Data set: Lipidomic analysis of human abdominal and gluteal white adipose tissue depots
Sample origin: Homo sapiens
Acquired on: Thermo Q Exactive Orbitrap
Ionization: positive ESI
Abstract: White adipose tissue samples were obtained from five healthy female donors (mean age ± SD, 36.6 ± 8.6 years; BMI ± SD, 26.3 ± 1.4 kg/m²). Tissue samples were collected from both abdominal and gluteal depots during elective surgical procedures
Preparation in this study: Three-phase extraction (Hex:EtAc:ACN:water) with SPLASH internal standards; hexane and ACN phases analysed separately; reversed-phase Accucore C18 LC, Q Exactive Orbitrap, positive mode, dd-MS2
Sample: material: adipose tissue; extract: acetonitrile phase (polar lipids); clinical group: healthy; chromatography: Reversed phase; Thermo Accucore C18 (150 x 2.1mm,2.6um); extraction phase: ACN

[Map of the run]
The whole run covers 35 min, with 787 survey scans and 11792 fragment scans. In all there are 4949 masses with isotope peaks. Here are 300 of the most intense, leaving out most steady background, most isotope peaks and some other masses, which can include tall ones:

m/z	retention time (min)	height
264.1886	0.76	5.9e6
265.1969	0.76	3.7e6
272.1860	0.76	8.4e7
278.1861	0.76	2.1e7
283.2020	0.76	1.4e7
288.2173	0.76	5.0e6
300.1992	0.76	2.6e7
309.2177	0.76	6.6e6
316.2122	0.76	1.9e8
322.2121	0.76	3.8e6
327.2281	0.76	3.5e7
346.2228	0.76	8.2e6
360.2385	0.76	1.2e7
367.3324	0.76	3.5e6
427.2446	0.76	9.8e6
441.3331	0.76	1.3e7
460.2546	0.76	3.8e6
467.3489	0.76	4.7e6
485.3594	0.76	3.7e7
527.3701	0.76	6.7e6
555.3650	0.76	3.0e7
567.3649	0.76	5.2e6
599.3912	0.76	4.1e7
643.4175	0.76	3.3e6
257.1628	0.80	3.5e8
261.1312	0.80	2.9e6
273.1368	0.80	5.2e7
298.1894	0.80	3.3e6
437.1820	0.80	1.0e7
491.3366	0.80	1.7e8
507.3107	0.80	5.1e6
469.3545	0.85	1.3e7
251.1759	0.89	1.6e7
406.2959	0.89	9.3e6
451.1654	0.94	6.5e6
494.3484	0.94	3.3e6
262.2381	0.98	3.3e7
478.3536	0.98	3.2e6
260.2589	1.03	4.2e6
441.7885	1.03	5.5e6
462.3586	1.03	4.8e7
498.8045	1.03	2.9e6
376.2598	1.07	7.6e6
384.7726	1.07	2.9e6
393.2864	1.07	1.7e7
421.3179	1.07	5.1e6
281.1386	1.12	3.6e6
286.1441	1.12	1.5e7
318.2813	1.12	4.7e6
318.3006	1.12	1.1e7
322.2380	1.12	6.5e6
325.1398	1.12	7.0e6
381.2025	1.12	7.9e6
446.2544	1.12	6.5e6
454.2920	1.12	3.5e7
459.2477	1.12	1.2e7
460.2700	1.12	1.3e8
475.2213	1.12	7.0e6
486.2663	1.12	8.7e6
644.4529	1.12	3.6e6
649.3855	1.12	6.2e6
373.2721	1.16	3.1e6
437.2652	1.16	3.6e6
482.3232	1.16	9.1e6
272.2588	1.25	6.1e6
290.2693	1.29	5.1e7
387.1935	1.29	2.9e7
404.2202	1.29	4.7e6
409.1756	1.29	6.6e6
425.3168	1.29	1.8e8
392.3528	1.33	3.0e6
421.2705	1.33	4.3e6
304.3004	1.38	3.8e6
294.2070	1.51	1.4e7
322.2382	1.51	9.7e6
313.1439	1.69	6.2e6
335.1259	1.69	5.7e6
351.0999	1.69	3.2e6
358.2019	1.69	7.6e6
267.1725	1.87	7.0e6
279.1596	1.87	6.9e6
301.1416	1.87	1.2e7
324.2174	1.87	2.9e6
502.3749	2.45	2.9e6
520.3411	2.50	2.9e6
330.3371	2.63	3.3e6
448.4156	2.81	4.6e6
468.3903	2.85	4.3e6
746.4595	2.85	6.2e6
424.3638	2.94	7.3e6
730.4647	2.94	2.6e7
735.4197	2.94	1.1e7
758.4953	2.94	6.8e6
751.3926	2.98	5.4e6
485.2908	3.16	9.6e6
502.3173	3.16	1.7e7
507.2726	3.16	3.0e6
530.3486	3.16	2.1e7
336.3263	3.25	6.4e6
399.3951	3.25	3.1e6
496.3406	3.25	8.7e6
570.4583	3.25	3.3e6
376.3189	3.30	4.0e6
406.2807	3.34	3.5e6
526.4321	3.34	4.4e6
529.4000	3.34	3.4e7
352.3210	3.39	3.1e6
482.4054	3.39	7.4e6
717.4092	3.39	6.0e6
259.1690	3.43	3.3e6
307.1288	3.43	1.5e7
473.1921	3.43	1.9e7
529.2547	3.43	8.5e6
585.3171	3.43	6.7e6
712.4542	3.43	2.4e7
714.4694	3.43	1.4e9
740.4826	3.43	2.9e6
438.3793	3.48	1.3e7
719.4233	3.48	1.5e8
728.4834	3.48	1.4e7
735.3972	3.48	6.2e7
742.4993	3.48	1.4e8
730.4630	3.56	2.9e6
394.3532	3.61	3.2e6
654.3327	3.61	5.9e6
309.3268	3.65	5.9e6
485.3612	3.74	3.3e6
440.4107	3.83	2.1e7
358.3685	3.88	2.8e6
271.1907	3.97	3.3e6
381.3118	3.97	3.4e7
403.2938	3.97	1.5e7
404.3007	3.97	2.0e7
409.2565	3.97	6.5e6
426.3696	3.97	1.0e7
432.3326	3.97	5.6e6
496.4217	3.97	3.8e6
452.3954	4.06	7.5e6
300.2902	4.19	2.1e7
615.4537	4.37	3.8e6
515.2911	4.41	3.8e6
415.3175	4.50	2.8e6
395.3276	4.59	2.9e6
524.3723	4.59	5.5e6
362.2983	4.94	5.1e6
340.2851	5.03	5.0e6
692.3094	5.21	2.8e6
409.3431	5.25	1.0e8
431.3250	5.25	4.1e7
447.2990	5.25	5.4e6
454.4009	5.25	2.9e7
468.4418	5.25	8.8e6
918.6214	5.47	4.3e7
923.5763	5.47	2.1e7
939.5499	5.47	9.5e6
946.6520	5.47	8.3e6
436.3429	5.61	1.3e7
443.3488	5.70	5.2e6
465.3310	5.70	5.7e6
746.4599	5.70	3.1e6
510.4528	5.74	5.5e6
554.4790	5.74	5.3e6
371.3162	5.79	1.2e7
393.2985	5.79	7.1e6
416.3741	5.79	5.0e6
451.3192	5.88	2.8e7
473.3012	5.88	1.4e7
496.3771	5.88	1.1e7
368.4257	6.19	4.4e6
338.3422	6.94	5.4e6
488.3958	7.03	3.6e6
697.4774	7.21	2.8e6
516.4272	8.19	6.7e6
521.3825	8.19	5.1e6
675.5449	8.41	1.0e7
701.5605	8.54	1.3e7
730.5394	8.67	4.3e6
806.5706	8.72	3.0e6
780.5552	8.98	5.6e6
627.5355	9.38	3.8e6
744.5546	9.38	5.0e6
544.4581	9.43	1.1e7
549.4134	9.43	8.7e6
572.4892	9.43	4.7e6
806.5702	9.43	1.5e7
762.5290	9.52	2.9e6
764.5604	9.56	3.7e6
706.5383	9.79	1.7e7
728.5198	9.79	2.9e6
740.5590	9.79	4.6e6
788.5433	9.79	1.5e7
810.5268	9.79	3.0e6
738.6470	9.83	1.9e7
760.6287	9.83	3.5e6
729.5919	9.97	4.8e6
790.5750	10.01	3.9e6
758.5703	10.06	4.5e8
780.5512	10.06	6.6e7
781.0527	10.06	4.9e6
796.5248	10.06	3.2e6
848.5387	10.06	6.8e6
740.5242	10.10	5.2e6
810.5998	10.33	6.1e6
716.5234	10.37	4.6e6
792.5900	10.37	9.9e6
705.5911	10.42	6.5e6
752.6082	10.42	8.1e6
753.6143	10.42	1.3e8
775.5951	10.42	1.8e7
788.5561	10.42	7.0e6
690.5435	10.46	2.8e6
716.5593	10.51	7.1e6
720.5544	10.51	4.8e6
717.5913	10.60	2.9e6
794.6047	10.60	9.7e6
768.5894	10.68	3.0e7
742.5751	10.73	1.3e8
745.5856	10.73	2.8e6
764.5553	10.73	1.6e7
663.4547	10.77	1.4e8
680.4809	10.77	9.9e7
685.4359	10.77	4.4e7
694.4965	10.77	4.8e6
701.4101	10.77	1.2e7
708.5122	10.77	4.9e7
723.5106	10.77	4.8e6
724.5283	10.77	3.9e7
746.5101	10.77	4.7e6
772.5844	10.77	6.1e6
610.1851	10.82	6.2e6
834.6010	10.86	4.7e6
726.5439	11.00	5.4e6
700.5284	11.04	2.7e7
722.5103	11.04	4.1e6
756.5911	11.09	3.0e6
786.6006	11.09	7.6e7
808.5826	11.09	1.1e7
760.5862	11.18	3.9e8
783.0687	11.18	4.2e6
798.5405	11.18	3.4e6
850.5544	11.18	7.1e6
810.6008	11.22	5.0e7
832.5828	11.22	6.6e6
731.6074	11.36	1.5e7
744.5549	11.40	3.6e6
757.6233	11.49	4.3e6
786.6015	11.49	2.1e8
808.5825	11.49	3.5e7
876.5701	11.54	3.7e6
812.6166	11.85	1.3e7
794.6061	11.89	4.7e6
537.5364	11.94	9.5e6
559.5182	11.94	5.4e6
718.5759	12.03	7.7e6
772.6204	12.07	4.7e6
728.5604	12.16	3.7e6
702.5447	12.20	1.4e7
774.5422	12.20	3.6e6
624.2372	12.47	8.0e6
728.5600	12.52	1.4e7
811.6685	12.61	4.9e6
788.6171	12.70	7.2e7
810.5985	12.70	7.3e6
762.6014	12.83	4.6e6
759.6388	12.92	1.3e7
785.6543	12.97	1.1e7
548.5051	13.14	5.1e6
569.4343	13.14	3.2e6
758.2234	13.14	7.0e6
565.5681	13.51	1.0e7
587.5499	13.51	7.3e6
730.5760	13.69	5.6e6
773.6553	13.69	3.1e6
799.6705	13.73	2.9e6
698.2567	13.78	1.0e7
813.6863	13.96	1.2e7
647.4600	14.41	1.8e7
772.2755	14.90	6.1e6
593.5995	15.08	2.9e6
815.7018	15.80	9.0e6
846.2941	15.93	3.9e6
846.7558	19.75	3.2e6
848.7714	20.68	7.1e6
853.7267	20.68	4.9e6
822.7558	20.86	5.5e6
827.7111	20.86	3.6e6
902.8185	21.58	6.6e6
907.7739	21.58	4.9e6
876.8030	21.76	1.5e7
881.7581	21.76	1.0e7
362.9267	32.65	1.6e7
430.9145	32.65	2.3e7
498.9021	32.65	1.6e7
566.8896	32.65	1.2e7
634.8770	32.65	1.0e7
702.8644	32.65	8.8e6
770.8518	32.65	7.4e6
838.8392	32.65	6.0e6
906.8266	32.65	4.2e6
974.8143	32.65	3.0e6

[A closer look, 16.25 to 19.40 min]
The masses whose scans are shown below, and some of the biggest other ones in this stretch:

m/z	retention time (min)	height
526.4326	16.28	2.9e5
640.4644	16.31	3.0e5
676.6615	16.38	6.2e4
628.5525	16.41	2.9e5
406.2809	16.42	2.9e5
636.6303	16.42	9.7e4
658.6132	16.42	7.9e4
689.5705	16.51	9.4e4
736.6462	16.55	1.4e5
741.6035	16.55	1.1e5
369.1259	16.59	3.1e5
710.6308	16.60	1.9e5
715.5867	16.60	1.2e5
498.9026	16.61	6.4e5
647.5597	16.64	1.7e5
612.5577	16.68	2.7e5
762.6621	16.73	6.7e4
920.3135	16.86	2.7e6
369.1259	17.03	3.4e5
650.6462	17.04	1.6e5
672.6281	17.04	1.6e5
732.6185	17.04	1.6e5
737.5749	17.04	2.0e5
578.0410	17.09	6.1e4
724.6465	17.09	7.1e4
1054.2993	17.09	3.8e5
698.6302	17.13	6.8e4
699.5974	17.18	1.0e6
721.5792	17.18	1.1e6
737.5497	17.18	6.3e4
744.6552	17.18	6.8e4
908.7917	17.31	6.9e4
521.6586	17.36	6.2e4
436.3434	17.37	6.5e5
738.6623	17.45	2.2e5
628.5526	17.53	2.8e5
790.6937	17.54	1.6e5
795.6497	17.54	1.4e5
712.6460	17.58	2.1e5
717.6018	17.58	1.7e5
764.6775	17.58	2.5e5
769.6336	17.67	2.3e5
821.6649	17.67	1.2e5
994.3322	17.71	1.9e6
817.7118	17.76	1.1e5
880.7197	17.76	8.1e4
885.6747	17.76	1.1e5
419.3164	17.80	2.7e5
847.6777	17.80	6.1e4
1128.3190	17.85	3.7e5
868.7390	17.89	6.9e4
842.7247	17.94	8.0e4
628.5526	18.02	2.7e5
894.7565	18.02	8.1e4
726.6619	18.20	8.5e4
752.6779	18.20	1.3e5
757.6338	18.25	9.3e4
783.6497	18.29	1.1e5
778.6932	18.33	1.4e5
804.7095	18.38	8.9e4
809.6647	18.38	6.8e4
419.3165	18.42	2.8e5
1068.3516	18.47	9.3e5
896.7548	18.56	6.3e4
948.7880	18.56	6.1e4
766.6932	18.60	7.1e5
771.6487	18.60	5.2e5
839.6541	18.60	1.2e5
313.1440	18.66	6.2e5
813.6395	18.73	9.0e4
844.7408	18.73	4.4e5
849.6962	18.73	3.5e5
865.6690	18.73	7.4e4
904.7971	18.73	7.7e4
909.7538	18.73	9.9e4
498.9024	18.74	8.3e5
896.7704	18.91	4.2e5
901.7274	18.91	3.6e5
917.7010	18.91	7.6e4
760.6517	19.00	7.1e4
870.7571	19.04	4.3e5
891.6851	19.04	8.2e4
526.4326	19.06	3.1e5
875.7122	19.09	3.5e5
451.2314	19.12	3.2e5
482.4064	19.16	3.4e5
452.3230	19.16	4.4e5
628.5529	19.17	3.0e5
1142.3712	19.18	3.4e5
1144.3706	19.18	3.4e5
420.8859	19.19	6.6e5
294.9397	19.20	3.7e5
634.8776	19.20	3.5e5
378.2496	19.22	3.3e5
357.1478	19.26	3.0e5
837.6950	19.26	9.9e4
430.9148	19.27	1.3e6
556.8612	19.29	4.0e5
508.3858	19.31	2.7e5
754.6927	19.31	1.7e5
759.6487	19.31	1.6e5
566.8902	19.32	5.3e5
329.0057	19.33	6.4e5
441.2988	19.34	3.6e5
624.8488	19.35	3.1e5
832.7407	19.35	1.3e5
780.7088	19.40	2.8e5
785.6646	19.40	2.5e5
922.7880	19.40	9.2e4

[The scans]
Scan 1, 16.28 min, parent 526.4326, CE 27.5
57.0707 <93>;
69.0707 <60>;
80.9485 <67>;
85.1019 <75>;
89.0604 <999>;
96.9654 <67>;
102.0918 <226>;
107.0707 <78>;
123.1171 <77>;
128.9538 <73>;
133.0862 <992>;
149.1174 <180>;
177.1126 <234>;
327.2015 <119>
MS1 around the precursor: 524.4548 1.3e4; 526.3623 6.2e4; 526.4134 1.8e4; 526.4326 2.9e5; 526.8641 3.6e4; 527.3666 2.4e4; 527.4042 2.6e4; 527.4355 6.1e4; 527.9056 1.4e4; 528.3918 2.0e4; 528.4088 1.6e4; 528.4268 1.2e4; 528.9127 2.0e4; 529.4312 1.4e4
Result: Peaks explained: 149.1174 C7H17O3+, 123.1171 C9H15+, 107.0707 C4H11O3+, 57.0707 C4H9+. Ion formula C27H60NO8+; adduct and structure open. Class: Organooxygen compounds.

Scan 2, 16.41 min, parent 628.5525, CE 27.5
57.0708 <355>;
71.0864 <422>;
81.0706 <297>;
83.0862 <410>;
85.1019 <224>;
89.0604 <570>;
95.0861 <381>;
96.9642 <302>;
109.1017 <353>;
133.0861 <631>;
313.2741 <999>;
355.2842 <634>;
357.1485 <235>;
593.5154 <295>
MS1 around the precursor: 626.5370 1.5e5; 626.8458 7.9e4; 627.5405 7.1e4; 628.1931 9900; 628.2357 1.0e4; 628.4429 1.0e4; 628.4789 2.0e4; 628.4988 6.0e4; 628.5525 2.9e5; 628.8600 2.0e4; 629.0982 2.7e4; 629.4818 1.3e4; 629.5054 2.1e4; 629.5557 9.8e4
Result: Assigned ions: 313.2741 C19H37O3+, 95.0861 C7H11+, 83.0862 C6H11+, 71.0864 C5H11+. Best ion formula, uncertain: C37H74NO6+.

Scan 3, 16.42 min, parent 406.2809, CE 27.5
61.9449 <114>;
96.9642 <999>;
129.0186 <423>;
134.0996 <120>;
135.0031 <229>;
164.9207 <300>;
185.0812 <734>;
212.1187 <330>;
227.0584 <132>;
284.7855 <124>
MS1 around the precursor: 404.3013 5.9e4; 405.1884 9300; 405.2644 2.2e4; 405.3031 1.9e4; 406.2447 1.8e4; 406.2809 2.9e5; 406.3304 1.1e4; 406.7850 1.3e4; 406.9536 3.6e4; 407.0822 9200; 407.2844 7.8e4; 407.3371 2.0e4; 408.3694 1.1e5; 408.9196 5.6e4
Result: Assigned ions: 185.0812 C9H13O4+, 129.0186 C5H5O4+. C20H40NO7+; most likely C20H36O7 as [M+NH4]+. No structure assigned. Much of the strong signal is not assigned to this ion.

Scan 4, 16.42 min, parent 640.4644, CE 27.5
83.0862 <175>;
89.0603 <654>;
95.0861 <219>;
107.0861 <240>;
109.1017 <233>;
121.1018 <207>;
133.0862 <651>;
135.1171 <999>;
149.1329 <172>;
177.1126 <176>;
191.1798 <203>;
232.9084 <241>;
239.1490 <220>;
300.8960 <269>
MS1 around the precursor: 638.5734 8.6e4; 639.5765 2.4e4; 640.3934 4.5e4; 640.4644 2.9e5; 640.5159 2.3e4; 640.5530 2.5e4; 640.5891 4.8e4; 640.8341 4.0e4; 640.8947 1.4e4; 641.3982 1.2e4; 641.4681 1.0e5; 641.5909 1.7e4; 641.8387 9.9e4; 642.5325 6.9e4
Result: Best ion formula, uncertain: C32H66NO11+. This spectrum alone may not be enough to confirm it.

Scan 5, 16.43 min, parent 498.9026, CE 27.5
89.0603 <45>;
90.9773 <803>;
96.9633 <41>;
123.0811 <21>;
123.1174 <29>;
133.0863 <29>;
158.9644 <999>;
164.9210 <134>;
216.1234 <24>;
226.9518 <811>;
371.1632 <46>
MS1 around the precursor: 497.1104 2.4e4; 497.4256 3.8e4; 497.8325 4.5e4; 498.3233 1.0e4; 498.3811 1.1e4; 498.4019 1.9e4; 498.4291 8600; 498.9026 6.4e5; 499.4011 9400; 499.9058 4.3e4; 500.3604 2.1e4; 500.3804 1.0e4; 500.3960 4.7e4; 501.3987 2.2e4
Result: Likely salt cluster ion.

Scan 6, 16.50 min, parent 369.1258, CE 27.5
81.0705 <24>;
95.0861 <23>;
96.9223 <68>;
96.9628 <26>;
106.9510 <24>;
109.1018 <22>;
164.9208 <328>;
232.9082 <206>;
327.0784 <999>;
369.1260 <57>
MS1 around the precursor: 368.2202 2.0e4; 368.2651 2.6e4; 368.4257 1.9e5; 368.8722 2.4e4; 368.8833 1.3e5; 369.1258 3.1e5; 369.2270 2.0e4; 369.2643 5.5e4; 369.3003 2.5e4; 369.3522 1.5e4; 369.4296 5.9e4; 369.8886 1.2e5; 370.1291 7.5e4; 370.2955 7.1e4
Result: Losses from the precursor: C3H6 to 327.0784. C21H22O4P+; most likely C21H21O4P as [M+H]+. No structure assigned. The spectrum may be mixed.

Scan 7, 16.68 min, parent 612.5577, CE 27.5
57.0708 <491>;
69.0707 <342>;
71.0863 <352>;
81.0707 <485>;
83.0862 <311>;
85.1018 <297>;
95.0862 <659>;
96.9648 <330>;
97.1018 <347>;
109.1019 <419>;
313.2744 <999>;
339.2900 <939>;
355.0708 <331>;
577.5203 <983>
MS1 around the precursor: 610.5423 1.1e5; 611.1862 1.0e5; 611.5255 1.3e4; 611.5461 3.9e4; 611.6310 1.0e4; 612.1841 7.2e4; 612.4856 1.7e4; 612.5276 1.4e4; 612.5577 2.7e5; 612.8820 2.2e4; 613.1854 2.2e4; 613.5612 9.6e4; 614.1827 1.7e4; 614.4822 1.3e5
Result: Assigned product ions: 577.5203 C37H69O4+, 339.2900 C21H39O3+, 313.2744 C19H37O3+, 95.0862 C7H11+, 81.0707 C6H9+, 57.0708 C4H9+. [M+NH4]+ of DG 16:0_18:1, C37H70O5 (rule-based lipid annotation). Double-bond positions are not determined.

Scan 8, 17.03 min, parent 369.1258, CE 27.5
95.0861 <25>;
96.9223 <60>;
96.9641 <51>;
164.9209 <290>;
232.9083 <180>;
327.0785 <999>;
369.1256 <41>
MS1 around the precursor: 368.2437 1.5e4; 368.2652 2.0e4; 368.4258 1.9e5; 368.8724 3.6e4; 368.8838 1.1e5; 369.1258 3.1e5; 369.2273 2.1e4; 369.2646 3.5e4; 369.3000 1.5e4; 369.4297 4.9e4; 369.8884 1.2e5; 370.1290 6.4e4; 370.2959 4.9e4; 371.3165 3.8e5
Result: C21H22O4P+; most likely C21H21O4P as [M+H]+. No structure assigned. Class: Organic phosphoric acids and derivatives.
Ranked candidates for C21H21O4P [M+H]+:
- 2-Isopropylphenyl diphenyl phosphate, CC(C)c1ccccc1OP(=O)(Oc1ccccc1)Oc1ccccc1 (0.24)
- diphenyl (4-propan-2-ylphenyl) phosphate, CC(C)c1ccc(OP(=O)(Oc2ccccc2)Oc2ccccc2)cc1 (0.07)
- not listed (0.69)

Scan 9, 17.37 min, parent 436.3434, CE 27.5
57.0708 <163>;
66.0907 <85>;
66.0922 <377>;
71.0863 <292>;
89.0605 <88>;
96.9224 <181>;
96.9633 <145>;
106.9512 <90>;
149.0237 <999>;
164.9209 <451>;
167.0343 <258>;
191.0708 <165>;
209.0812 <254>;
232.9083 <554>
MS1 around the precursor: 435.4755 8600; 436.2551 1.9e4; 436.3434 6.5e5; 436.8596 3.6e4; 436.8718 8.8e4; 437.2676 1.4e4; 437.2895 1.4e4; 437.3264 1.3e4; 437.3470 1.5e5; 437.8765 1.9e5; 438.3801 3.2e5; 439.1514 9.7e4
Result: Ion formula C26H46NO4+; adduct and structure open. This ion alone may not settle the call.

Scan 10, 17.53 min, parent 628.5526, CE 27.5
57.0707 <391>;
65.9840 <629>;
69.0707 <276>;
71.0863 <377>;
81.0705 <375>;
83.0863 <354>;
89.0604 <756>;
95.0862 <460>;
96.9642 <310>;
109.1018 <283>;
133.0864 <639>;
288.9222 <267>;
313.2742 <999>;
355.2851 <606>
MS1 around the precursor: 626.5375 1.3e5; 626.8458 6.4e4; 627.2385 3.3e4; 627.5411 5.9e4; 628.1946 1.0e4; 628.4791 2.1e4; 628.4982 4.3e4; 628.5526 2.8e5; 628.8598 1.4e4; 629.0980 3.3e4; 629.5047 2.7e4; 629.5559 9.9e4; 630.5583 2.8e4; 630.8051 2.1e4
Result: Assigned ions: 355.2851 C21H39O4+, 313.2742 C19H37O3+, 95.0862 C7H11+, 81.0705 C6H9+, 71.0863 C5H11+, 57.0707 C4H9+. Best ion formula, uncertain: C37H74NO6+.

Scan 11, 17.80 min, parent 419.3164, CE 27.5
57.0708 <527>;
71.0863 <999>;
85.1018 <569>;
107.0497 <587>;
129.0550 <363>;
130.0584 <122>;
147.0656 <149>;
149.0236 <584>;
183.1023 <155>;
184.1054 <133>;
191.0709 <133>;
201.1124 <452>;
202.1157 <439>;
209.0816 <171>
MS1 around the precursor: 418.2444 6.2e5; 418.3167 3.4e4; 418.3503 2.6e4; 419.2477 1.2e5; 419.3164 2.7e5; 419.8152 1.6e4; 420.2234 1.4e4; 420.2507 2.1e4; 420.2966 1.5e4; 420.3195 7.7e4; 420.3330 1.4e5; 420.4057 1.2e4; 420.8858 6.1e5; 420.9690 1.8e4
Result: Fragments: 149.0236 C8H5O3+, 107.0497 C7H7O+, 85.1018 C6H13+, 71.0863 C5H11+. C26H43O4+; most likely C26H42O4 as [M+H]+. No structure assigned.
Ranked candidates for C26H42O4 [M+H]+:
- Diisononyl phthalate, CC(C)CCCCCCOC(=O)c1ccccc1C(=O)OCCCCCCC(C)C (0.21)
- Bis(3,5,5-trimethylhexyl) phthalate, CC(CCOC(=O)c1ccccc1C(=O)OCCC(C)CC(C)(C)C)CC(C)(C)C (0.07)
- Dinonyl phthalate, CCCCCCCCCOC(=O)c1ccccc1C(=O)OCCCCCCCCC (0.05)
- bis(4,6-dimethylheptyl) benzene-1,2-dicarboxylate, CC(C)CC(C)CCCOC(=O)c1ccccc1C(=O)OCCCC(C)CC(C)C (0.03)
- not listed (0.64)

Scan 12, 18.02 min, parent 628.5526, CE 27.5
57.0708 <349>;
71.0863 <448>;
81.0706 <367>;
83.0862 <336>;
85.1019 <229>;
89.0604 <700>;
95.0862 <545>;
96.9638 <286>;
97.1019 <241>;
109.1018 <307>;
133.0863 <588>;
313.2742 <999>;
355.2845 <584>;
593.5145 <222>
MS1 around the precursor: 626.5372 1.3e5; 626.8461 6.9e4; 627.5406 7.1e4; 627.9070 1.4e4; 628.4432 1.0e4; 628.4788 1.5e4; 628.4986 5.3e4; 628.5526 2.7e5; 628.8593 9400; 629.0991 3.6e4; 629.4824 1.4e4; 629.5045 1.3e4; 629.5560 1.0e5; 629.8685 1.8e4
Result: Peaks explained: 313.2742 C19H37O3+, 95.0862 C7H11+, 81.0706 C6H9+, 71.0863 C5H11+. Best ion formula, uncertain: C37H74NO6+.

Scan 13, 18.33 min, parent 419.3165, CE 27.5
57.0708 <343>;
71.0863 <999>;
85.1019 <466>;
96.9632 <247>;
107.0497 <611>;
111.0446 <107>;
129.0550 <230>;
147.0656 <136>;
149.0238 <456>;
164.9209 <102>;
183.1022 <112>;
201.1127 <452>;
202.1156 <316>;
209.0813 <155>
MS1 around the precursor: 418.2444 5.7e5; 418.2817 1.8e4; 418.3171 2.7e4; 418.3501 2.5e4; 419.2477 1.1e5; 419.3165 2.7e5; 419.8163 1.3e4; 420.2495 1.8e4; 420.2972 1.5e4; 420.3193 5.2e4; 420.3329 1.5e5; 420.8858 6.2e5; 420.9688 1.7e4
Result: Fragment formulas: 149.0238 C8H5O3+, 107.0497 C7H7O+, 85.1019 C6H13+, 71.0863 C5H11+. C26H43O4+; most likely C26H42O4 as [M+H]+. No structure assigned.
Ranked candidates for C26H42O4 [M+H]+:
- Diisononyl phthalate, CC(C)CCCCCCOC(=O)c1ccccc1C(=O)OCCCCCCC(C)C (0.21)
- Bis(3,5,5-trimethylhexyl) phthalate, CC(CCOC(=O)c1ccccc1C(=O)OCCC(C)CC(C)(C)C)CC(C)(C)C (0.07)
- Dinonyl phthalate, CCCCCCCCCOC(=O)c1ccccc1C(=O)OCCCCCCCCC (0.05)
- bis(4,6-dimethylheptyl) benzene-1,2-dicarboxylate, CC(C)CC(C)CCCOC(=O)c1ccccc1C(=O)OCCCC(C)CC(C)C (0.03)
- not listed (0.64)

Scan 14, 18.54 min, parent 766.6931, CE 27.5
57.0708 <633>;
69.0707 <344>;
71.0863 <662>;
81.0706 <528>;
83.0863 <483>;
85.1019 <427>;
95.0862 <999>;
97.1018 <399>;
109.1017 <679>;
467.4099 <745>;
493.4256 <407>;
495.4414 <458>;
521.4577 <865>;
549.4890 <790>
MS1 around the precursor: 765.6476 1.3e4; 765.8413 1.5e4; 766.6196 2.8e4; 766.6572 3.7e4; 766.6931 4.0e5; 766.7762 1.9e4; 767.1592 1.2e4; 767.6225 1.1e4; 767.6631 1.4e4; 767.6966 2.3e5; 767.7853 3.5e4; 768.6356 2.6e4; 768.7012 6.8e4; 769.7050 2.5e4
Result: Assigned ions: 549.4890 C35H65O4+, 521.4577 C33H61O4+, 95.0862 C7H11+. [M+NH4]+ of TG 44:1, C47H88O6 (rule-based lipid annotation).

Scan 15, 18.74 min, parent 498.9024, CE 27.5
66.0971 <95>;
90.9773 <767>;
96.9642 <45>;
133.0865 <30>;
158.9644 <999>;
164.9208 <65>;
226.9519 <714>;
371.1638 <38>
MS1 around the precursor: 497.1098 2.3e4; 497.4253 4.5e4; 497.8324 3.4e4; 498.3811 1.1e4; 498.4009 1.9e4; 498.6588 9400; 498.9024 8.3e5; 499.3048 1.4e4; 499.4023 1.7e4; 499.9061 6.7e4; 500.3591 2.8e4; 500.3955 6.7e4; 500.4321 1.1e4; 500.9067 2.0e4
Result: Likely salt cluster ion.

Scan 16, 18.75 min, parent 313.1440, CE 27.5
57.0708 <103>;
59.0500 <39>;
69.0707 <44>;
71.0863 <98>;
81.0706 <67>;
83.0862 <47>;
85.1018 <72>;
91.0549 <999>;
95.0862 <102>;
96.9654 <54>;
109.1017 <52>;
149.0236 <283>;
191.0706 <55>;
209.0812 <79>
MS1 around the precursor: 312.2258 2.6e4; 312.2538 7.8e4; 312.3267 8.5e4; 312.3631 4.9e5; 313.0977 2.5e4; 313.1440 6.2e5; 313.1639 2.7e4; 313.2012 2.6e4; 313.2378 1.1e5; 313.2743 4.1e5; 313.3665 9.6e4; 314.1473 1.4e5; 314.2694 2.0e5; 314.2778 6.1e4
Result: Fragment formulas: 209.0812 C11H13O4+, 149.0236 C8H5O3+, 95.0862 C7H11+, 91.0549 C7H7+, 71.0863 C5H11+, 57.0708 C4H9+. [M+H]+ of C19H20O4; probably Benzyl butyl phthalate, CCCCOC(=O)c1ccccc1C(=O)OCc1ccccc1 or a near isomer. Class: Benzene and substituted derivatives. The spectrum may be mixed.

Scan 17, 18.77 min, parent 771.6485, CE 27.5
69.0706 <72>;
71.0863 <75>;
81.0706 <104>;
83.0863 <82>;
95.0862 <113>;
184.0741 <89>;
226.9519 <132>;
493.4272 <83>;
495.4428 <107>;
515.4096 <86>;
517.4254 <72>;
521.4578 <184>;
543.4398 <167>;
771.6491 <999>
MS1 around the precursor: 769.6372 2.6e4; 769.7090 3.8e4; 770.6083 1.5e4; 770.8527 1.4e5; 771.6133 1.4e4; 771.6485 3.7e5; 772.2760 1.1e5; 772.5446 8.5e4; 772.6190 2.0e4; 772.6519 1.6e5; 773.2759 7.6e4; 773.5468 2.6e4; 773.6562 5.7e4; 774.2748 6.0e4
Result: This mass peaks at the same time as that of scan 14, and the two masses fit one molecule, C47H88O6, as [M+NH4]+ there and [M+Na]+ here. Going by this scan only: Fragments with one fitting formula: 95.0862 C7H11+, 83.0863 C6H11+, 81.0706 C6H9+, 69.0706 C5H9+. Formula: undetermined. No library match.

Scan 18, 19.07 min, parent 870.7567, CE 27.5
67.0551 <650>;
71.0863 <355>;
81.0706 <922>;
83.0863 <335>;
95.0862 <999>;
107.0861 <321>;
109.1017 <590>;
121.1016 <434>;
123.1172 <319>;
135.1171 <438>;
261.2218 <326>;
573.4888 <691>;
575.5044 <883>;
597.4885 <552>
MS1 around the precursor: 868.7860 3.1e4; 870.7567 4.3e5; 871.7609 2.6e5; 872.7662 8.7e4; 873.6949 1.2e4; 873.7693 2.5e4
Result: Fragment formulas: 95.0862 C7H11+, 81.0706 C6H9+. Level 3: TG 52:5 | C55H96O6 | [M+NH4]+.

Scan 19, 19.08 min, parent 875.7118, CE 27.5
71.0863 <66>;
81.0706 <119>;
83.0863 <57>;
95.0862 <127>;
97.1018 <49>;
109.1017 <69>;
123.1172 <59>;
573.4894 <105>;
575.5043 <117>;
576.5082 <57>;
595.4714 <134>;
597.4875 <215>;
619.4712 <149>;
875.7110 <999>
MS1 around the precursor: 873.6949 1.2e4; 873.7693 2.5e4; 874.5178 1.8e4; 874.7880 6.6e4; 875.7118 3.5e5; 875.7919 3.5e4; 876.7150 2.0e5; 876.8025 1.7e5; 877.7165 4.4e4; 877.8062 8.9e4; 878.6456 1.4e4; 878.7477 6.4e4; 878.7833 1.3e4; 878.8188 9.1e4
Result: Comes out with scan 18, and together they fit one molecule, C55H96O6, as [M+NH4]+ there and [M+Na]+ here. The ion is then C55H96NaO6+.

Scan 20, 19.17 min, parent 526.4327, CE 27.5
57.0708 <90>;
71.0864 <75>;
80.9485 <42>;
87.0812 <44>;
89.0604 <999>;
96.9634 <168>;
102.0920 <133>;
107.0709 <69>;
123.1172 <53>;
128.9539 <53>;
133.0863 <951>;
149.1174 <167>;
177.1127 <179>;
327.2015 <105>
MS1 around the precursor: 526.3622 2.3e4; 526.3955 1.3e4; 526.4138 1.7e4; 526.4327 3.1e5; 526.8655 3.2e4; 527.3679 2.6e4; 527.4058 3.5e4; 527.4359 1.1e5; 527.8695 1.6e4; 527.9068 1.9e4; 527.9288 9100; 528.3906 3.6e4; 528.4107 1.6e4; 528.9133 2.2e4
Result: Fragment formulas: 149.1174 C7H17O3+, 71.0864 C5H11+, 57.0708 C4H9+. C27H60NO8+; most likely C27H56O8 as [M+NH4]+. No structure assigned. Class: Organooxygen compounds.
Ranked candidates for C27H56O8 [M+NH4]+:
- CCCCCCCCCCCCCOCCOCCOCCOCCOCCOCCOCCO (0.23)
- CC(C)CCCCCCCCCCOCCOCCOCCOCCOCCOCCOCCO (0.07)
- CCCCCCCCCCCC(C)OCCOCCOCCOCCOCCOCCOCCO (in silico) (0.04)
- not listed (0.66)

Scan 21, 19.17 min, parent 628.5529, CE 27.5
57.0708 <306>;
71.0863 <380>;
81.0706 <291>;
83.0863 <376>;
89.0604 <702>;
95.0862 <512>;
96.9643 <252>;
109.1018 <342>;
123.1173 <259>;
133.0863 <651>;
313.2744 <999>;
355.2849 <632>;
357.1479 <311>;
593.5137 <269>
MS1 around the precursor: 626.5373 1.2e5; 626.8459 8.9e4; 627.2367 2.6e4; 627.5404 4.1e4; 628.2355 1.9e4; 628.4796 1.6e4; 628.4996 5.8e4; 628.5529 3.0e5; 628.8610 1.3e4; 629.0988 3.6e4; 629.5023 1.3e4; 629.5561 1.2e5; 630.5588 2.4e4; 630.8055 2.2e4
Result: Assigned product ions: 355.2849 C21H39O4+, 313.2744 C19H37O3+, 95.0862 C7H11+, 71.0863 C5H11+. Best ion formula, uncertain: C37H74NO6+.

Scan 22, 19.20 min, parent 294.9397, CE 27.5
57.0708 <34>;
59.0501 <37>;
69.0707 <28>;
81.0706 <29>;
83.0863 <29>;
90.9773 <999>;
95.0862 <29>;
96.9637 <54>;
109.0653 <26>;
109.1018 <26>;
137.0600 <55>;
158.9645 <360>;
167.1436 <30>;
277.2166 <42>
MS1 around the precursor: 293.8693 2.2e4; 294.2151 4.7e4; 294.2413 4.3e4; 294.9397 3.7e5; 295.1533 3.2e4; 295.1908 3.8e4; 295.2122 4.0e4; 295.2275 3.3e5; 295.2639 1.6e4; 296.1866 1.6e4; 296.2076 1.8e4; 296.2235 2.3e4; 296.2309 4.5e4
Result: Likely salt cluster ion. The spectrum may be mixed.

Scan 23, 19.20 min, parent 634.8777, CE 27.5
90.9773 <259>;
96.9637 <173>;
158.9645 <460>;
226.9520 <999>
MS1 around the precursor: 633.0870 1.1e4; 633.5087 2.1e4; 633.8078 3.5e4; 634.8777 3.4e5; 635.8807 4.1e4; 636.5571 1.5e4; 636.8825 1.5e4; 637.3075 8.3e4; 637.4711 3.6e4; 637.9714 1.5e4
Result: Likely salt cluster ion.

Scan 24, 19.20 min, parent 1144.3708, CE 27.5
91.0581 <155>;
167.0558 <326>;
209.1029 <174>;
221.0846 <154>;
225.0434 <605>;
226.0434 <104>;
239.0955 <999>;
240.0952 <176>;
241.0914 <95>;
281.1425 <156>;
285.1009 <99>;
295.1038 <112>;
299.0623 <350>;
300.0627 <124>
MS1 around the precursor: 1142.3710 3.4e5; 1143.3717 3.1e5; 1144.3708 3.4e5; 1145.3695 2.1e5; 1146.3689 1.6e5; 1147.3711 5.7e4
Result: Likely siloxane background ion.

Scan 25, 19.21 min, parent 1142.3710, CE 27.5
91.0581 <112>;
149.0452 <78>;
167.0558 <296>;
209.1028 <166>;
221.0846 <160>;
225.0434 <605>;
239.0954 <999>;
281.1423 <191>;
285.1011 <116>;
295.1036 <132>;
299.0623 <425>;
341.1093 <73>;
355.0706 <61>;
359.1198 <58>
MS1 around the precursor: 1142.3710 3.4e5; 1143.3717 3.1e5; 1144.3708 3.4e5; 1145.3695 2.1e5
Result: Likely siloxane background ion.

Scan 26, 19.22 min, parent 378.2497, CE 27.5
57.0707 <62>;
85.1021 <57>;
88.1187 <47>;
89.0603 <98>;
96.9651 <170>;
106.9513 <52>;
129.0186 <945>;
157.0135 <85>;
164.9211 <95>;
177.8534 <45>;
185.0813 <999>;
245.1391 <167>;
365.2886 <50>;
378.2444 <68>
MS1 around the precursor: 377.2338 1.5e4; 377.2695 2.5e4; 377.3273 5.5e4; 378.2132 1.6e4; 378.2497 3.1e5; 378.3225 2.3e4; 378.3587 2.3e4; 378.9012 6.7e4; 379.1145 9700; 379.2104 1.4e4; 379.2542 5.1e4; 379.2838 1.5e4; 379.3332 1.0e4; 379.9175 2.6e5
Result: Assigned ions: 185.0813 C9H13O4+, 129.0186 C5H5O4+. Likely Tributyl citrate, CCCCOC(=O)CC(O)(CC(=O)OCCCC)C(=O)OCCCC (C18H32O7, [M+NH4]+). Class: Carboxylic acids and derivatives.
Ranked candidates for C18H32O7 [M+NH4]+:
- Tributyl citrate, CCCCOC(=O)CC(O)(CC(=O)OCCCC)C(=O)OCCCC (0.72)
- tris(2-methylpropyl) 2-hydroxypropane-1,2,3-tricarboxylate, CC(C)COC(=O)CC(O)(CC(=O)OCC(C)C)C(=O)OCC(C)C (0.05)
- dibutyl 2-(1-butylperoxyethenyl)-2-hydroxybutanedioate, C=C(OOCCCC)C(O)(CC(=O)OCCCC)C(=O)OCCCC (0.03)
- not listed (0.20)

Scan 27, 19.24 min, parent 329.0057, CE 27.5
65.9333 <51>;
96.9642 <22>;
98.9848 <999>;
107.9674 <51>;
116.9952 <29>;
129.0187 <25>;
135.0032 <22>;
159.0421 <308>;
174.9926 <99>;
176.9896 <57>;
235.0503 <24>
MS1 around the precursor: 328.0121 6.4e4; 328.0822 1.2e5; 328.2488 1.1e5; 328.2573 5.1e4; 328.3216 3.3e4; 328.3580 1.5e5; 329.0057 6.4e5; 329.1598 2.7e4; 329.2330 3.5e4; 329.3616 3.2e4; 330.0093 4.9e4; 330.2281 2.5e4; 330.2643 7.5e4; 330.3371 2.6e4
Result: Best ion formula, uncertain: C9H19Cl3O4P+. What was isolated is the M+2 isotope of that ion.

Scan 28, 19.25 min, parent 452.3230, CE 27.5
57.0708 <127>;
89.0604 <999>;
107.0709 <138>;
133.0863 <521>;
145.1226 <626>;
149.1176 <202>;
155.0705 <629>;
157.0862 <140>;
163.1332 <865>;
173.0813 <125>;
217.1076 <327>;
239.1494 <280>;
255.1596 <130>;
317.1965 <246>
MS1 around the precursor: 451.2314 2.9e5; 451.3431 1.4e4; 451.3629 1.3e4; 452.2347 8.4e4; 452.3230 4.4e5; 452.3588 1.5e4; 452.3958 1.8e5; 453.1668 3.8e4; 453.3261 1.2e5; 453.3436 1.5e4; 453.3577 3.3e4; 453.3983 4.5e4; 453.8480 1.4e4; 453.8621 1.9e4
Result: Fragments: 163.1332 C8H19O3+, 155.0705 C8H11O3+, 145.1226 C8H17O2+, 89.0604 C4H9O2+. Likely Bis[2-(2-butoxyethoxy)ethyl] hexandioate, CCCCOCCOCCOC(=O)CCCCC(=O)OCCOCCOCCCC (C22H42O8, [M+NH4]+).
Ranked candidates for C22H42O8 [M+NH4]+:
- Bis[2-(2-butoxyethoxy)ethyl] hexandioate, CCCCOCCOCCOC(=O)CCCCC(=O)OCCOCCOCCCC (0.72)
- not listed (0.28)

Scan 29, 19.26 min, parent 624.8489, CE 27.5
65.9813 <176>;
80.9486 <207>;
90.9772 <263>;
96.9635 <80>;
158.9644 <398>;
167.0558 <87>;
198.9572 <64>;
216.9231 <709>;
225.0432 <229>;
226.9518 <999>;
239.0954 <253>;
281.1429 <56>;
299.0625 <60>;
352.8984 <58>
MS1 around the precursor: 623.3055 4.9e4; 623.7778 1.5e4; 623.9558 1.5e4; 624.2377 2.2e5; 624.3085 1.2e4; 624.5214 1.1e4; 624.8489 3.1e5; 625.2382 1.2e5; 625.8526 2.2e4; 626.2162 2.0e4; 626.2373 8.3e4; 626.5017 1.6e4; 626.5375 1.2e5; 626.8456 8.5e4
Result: Likely inorganic or metal-containing ion.

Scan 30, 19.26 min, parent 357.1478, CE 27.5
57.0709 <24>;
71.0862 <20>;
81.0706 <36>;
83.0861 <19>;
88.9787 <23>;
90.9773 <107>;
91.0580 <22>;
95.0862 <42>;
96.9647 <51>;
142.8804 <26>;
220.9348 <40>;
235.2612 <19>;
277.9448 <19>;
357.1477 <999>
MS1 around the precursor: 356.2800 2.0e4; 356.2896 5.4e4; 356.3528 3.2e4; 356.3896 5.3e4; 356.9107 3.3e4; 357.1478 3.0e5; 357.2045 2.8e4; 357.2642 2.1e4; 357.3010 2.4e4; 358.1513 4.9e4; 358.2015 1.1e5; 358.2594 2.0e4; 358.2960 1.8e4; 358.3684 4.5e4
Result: Fragments with one fitting formula: 95.0862 C7H11+, 83.0861 C6H11+, 81.0706 C6H9+, 71.0862 C5H11+. Formula: undetermined. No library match.

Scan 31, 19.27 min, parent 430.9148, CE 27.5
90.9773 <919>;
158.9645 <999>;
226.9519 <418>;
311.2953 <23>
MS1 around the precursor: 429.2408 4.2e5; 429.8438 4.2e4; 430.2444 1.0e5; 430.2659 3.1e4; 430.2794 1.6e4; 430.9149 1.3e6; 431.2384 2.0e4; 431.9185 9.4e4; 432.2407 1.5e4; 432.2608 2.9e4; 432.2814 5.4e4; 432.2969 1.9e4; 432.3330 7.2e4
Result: Likely salt cluster ion.

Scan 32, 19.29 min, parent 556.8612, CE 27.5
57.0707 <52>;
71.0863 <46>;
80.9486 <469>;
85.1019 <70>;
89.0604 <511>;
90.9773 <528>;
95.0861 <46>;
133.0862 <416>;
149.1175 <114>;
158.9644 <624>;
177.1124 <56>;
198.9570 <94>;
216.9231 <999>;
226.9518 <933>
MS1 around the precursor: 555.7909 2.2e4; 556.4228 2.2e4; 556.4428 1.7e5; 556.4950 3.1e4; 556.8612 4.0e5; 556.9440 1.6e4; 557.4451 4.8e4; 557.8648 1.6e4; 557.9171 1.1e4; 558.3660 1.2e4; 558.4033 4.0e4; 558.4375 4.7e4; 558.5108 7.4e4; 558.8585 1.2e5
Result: Likely inorganic or metal-containing ion.

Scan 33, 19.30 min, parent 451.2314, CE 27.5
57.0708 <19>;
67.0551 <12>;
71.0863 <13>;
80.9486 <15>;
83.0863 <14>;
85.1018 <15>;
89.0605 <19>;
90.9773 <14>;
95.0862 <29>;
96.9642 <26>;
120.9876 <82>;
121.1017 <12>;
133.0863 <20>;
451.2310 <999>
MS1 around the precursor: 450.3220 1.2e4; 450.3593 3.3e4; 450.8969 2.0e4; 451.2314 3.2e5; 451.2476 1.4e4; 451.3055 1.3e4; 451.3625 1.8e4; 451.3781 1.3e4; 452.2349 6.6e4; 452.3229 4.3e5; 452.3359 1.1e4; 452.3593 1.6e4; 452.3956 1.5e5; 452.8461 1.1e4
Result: C22H36NaO8+; most likely C22H36O8 as [M+Na]+. No structure assigned. This ion alone may not settle the call.

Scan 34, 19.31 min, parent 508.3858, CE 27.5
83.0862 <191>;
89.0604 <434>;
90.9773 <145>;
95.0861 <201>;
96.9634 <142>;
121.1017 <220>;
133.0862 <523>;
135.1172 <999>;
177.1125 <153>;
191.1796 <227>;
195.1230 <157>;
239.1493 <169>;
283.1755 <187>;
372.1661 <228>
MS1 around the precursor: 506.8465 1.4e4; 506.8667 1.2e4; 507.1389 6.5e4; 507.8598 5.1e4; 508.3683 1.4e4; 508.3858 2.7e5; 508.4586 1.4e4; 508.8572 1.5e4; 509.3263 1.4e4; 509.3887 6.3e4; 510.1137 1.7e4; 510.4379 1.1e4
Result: Assigned product ions: 135.1172 C10H15+, 133.0862 C6H13O3+. C26H54NO8+; most likely C26H50O8 as [M+NH4]+. No structure assigned.

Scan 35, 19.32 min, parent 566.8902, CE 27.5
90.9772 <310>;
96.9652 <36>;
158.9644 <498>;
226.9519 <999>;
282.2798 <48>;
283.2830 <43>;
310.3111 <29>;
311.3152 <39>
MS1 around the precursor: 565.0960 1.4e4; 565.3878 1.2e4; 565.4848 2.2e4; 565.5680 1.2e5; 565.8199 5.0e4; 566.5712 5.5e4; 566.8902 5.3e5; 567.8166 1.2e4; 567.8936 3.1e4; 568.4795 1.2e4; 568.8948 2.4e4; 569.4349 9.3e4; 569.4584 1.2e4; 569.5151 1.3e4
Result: Likely salt cluster ion.

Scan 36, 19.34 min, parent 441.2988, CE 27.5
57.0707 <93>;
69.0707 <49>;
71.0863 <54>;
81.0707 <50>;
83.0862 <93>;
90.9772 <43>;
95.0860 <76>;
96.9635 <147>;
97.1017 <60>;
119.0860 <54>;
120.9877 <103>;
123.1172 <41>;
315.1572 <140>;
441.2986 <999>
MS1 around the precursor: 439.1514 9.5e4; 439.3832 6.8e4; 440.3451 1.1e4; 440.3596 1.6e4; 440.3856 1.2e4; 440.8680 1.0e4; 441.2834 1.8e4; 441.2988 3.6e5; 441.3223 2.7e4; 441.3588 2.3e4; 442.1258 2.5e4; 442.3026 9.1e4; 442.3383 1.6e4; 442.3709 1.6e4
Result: Fragment formulas: 315.1572 C17H24NaO4+, 57.0707 C4H9+. Best ion formula, uncertain: C26H42NaO4+.

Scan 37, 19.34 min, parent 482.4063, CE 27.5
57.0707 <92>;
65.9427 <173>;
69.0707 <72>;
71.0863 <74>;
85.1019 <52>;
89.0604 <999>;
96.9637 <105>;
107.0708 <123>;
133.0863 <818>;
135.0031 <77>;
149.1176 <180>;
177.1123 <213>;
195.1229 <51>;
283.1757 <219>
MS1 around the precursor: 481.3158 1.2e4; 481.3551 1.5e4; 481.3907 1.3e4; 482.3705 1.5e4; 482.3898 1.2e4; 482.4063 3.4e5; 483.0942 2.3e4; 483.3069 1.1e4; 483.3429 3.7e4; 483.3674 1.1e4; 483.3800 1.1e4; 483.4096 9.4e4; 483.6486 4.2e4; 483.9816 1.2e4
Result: Assigned ions: 283.1757 C12H27O7+, 149.1176 C7H17O3+, 107.0708 C4H11O3+, 57.0707 C4H9+. C25H56NO7+; most likely C25H52O7 as [M+NH4]+. No structure assigned. Class: Organooxygen compounds.
Ranked candidates for C25H52O7 [M+NH4]+:
- CCCCCCCCCCCCCOCCOCCOCCOCCOCCOCCO (0.24)
- CCCCCCCCCCCC(C)OCCOCCOCCOCCOCCOCCO (in silico) (0.08)
- not listed (0.68)

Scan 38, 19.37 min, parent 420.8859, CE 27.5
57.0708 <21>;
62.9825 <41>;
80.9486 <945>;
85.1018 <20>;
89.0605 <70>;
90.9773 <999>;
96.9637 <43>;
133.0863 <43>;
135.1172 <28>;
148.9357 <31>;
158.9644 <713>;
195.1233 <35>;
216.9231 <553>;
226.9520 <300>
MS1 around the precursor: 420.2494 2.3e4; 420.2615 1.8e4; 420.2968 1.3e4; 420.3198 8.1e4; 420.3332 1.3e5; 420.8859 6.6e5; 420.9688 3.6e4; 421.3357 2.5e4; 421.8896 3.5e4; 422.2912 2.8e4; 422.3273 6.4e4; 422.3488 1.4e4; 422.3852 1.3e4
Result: Likely inorganic or metal-containing ion.

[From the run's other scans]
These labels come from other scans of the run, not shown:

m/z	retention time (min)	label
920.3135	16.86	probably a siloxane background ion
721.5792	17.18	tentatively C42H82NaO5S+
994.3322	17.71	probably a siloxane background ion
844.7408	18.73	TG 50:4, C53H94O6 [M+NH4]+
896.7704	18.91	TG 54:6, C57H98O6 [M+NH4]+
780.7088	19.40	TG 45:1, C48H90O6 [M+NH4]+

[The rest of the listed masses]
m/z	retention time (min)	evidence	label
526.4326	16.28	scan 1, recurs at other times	C27H60NO8+ (perhaps background, or a peak's tail)
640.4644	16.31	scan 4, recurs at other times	tentatively C32H66NO11+ (perhaps background, or a peak's tail)
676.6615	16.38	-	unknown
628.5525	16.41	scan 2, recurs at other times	tentatively C37H74NO6+ (perhaps background, or a peak's tail)
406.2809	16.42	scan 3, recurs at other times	probably C20H36O7 [M+NH4]+ (the spectrum may be mixed) (perhaps background, or a peak's tail)
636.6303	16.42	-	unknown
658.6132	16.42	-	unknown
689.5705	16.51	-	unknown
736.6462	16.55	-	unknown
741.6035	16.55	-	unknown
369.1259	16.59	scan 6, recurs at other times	probably C21H21O4P [M+H]+ (the spectrum may be mixed) (perhaps background, or a peak's tail)
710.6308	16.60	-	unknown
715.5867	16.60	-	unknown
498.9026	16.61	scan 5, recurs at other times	probably a salt cluster ion (perhaps background, or a peak's tail)
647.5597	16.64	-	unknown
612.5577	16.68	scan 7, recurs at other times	DG 16:0_18:1, C37H70O5 [M+NH4]+ (perhaps background, or a peak's tail)
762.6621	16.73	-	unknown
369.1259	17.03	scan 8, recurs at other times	probably C21H21O4P [M+H]+ (perhaps background, or a peak's tail)
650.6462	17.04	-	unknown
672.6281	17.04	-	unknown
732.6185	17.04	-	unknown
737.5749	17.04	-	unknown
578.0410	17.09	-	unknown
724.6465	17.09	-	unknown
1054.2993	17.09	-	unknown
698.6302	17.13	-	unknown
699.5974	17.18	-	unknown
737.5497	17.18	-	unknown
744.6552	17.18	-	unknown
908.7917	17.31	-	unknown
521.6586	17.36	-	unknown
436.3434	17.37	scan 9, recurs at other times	probably C26H46NO4+ (perhaps background, or a peak's tail)
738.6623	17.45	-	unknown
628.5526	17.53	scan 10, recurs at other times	tentatively C37H74NO6+ (perhaps background, or a peak's tail)
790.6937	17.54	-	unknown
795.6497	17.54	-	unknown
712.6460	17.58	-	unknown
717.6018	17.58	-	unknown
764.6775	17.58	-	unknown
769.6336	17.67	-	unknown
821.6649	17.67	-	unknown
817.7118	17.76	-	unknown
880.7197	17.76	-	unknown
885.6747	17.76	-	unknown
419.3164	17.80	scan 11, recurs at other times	probably C26H42O4 [M+H]+ (perhaps background, or a peak's tail)
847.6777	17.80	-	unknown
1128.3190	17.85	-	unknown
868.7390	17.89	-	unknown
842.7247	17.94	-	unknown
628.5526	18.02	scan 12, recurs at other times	tentatively C37H74NO6+ (perhaps background, or a peak's tail)
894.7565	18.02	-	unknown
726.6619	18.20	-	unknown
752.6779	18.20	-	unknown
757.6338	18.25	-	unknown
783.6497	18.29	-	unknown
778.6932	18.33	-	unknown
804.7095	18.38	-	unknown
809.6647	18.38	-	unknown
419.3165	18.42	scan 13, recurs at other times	probably C26H42O4 [M+H]+ (perhaps background, or a peak's tail)
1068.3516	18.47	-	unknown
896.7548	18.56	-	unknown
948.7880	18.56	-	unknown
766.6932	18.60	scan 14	TG 44:1, C47H88O6 [M+NH4]+
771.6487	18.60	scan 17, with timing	probably [M+Na]+ of the molecule that gives 766.6932 (TG 44:1)
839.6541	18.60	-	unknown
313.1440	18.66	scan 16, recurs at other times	likely Benzyl butyl phthalate or an isomer, C19H20O4 [M+H]+ (the spectrum may be mixed), usually a lab contaminant (perhaps background, or a peak's tail)
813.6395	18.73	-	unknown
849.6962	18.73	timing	probably [M+Na]+ of the molecule that gives 844.7408 (TG 50:4)
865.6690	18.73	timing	probably [M+K]+ of the molecule that gives 844.7408 (TG 50:4)
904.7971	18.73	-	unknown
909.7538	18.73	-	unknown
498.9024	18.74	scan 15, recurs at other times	probably a salt cluster ion (perhaps background, or a peak's tail)
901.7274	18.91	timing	probably [M+Na]+ of the molecule that gives 896.7704 (TG 54:6)
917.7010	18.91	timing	probably [M+K]+ of the molecule that gives 896.7704 (TG 54:6)
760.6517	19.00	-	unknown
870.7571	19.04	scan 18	TG 52:5, C55H96O6 [M+NH4]+
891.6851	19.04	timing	probably [M+K]+ of the molecule that gives 870.7571 (TG 52:5)
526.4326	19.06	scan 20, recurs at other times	probably C27H56O8 [M+NH4]+ (perhaps background, or a peak's tail)
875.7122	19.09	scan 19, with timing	probably [M+Na]+ of the molecule that gives 870.7571 (TG 52:5)
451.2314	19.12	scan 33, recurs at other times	probably C22H36O8 [M+Na]+ (perhaps background, or a peak's tail)
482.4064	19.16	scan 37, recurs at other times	probably C25H52O7 [M+NH4]+ (perhaps background, or a peak's tail)
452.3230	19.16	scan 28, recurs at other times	likely Bis[2-(2-butoxyethoxy)ethyl] hexandioate, C22H42O8 [M+NH4]+, usually a lab contaminant (perhaps background, or a peak's tail)
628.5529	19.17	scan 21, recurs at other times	tentatively C37H74NO6+ (perhaps background, or a peak's tail)
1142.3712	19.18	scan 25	probably a siloxane background ion
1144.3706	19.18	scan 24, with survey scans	probably an isotope peak of 1142.3712
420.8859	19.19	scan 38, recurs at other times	probably an inorganic or metal-containing ion (perhaps background, or a peak's tail)
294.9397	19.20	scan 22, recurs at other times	probably a salt cluster ion (perhaps background, or a peak's tail)
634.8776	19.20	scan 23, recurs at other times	probably a salt cluster ion (perhaps background, or a peak's tail)
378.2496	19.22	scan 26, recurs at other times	likely Tributyl citrate, C18H32O7 [M+NH4]+, usually a lab contaminant (perhaps background, or a peak's tail)
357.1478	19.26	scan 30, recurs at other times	unknown (perhaps background, or a peak's tail)
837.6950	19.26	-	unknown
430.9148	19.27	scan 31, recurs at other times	probably a salt cluster ion (perhaps background, or a peak's tail)
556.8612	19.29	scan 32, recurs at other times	probably an inorganic or metal-containing ion (perhaps background, or a peak's tail)
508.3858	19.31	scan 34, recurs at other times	probably C26H50O8 [M+NH4]+ (perhaps background, or a peak's tail)
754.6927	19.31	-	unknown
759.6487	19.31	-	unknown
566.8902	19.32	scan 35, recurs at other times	probably a salt cluster ion (perhaps background, or a peak's tail)
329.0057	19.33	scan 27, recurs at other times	perhaps an isotope peak of C9H19Cl3O4P+ (perhaps background, or a peak's tail)
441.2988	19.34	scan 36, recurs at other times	tentatively C26H42NaO4+ (perhaps background, or a peak's tail)
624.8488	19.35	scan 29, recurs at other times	probably an inorganic or metal-containing ion (perhaps background, or a peak's tail)
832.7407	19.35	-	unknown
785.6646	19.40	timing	probably [M+Na]+ of the molecule that gives 780.7088 (TG 45:1)
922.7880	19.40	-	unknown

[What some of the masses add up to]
- At 18.60 min, 2 masses probably come from one molecule, TG 44:1 (C47H88O6): 766.6932 [M+NH4]+ and 771.6487 [M+Na]+.
- At 18.73 min, 3 masses probably come from one molecule, TG 50:4 (C53H94O6): 844.7408 [M+NH4]+, 849.6962 [M+Na]+ and 865.6690 [M+K]+.
- At 18.91 min, 3 masses probably come from one molecule, TG 54:6 (C57H98O6): 896.7704 [M+NH4]+, 901.7274 [M+Na]+ and 917.7010 [M+K]+.
- At 19.04 min, 3 masses probably come from one molecule, TG 52:5 (C55H96O6): 870.7571 [M+NH4]+, 875.7122 [M+Na]+ and 891.6851 [M+K]+.
- At 19.40 min, 2 masses probably come from one molecule, TG 45:1 (C48H90O6): 780.7088 [M+NH4]+ and 785.6646 [M+Na]+.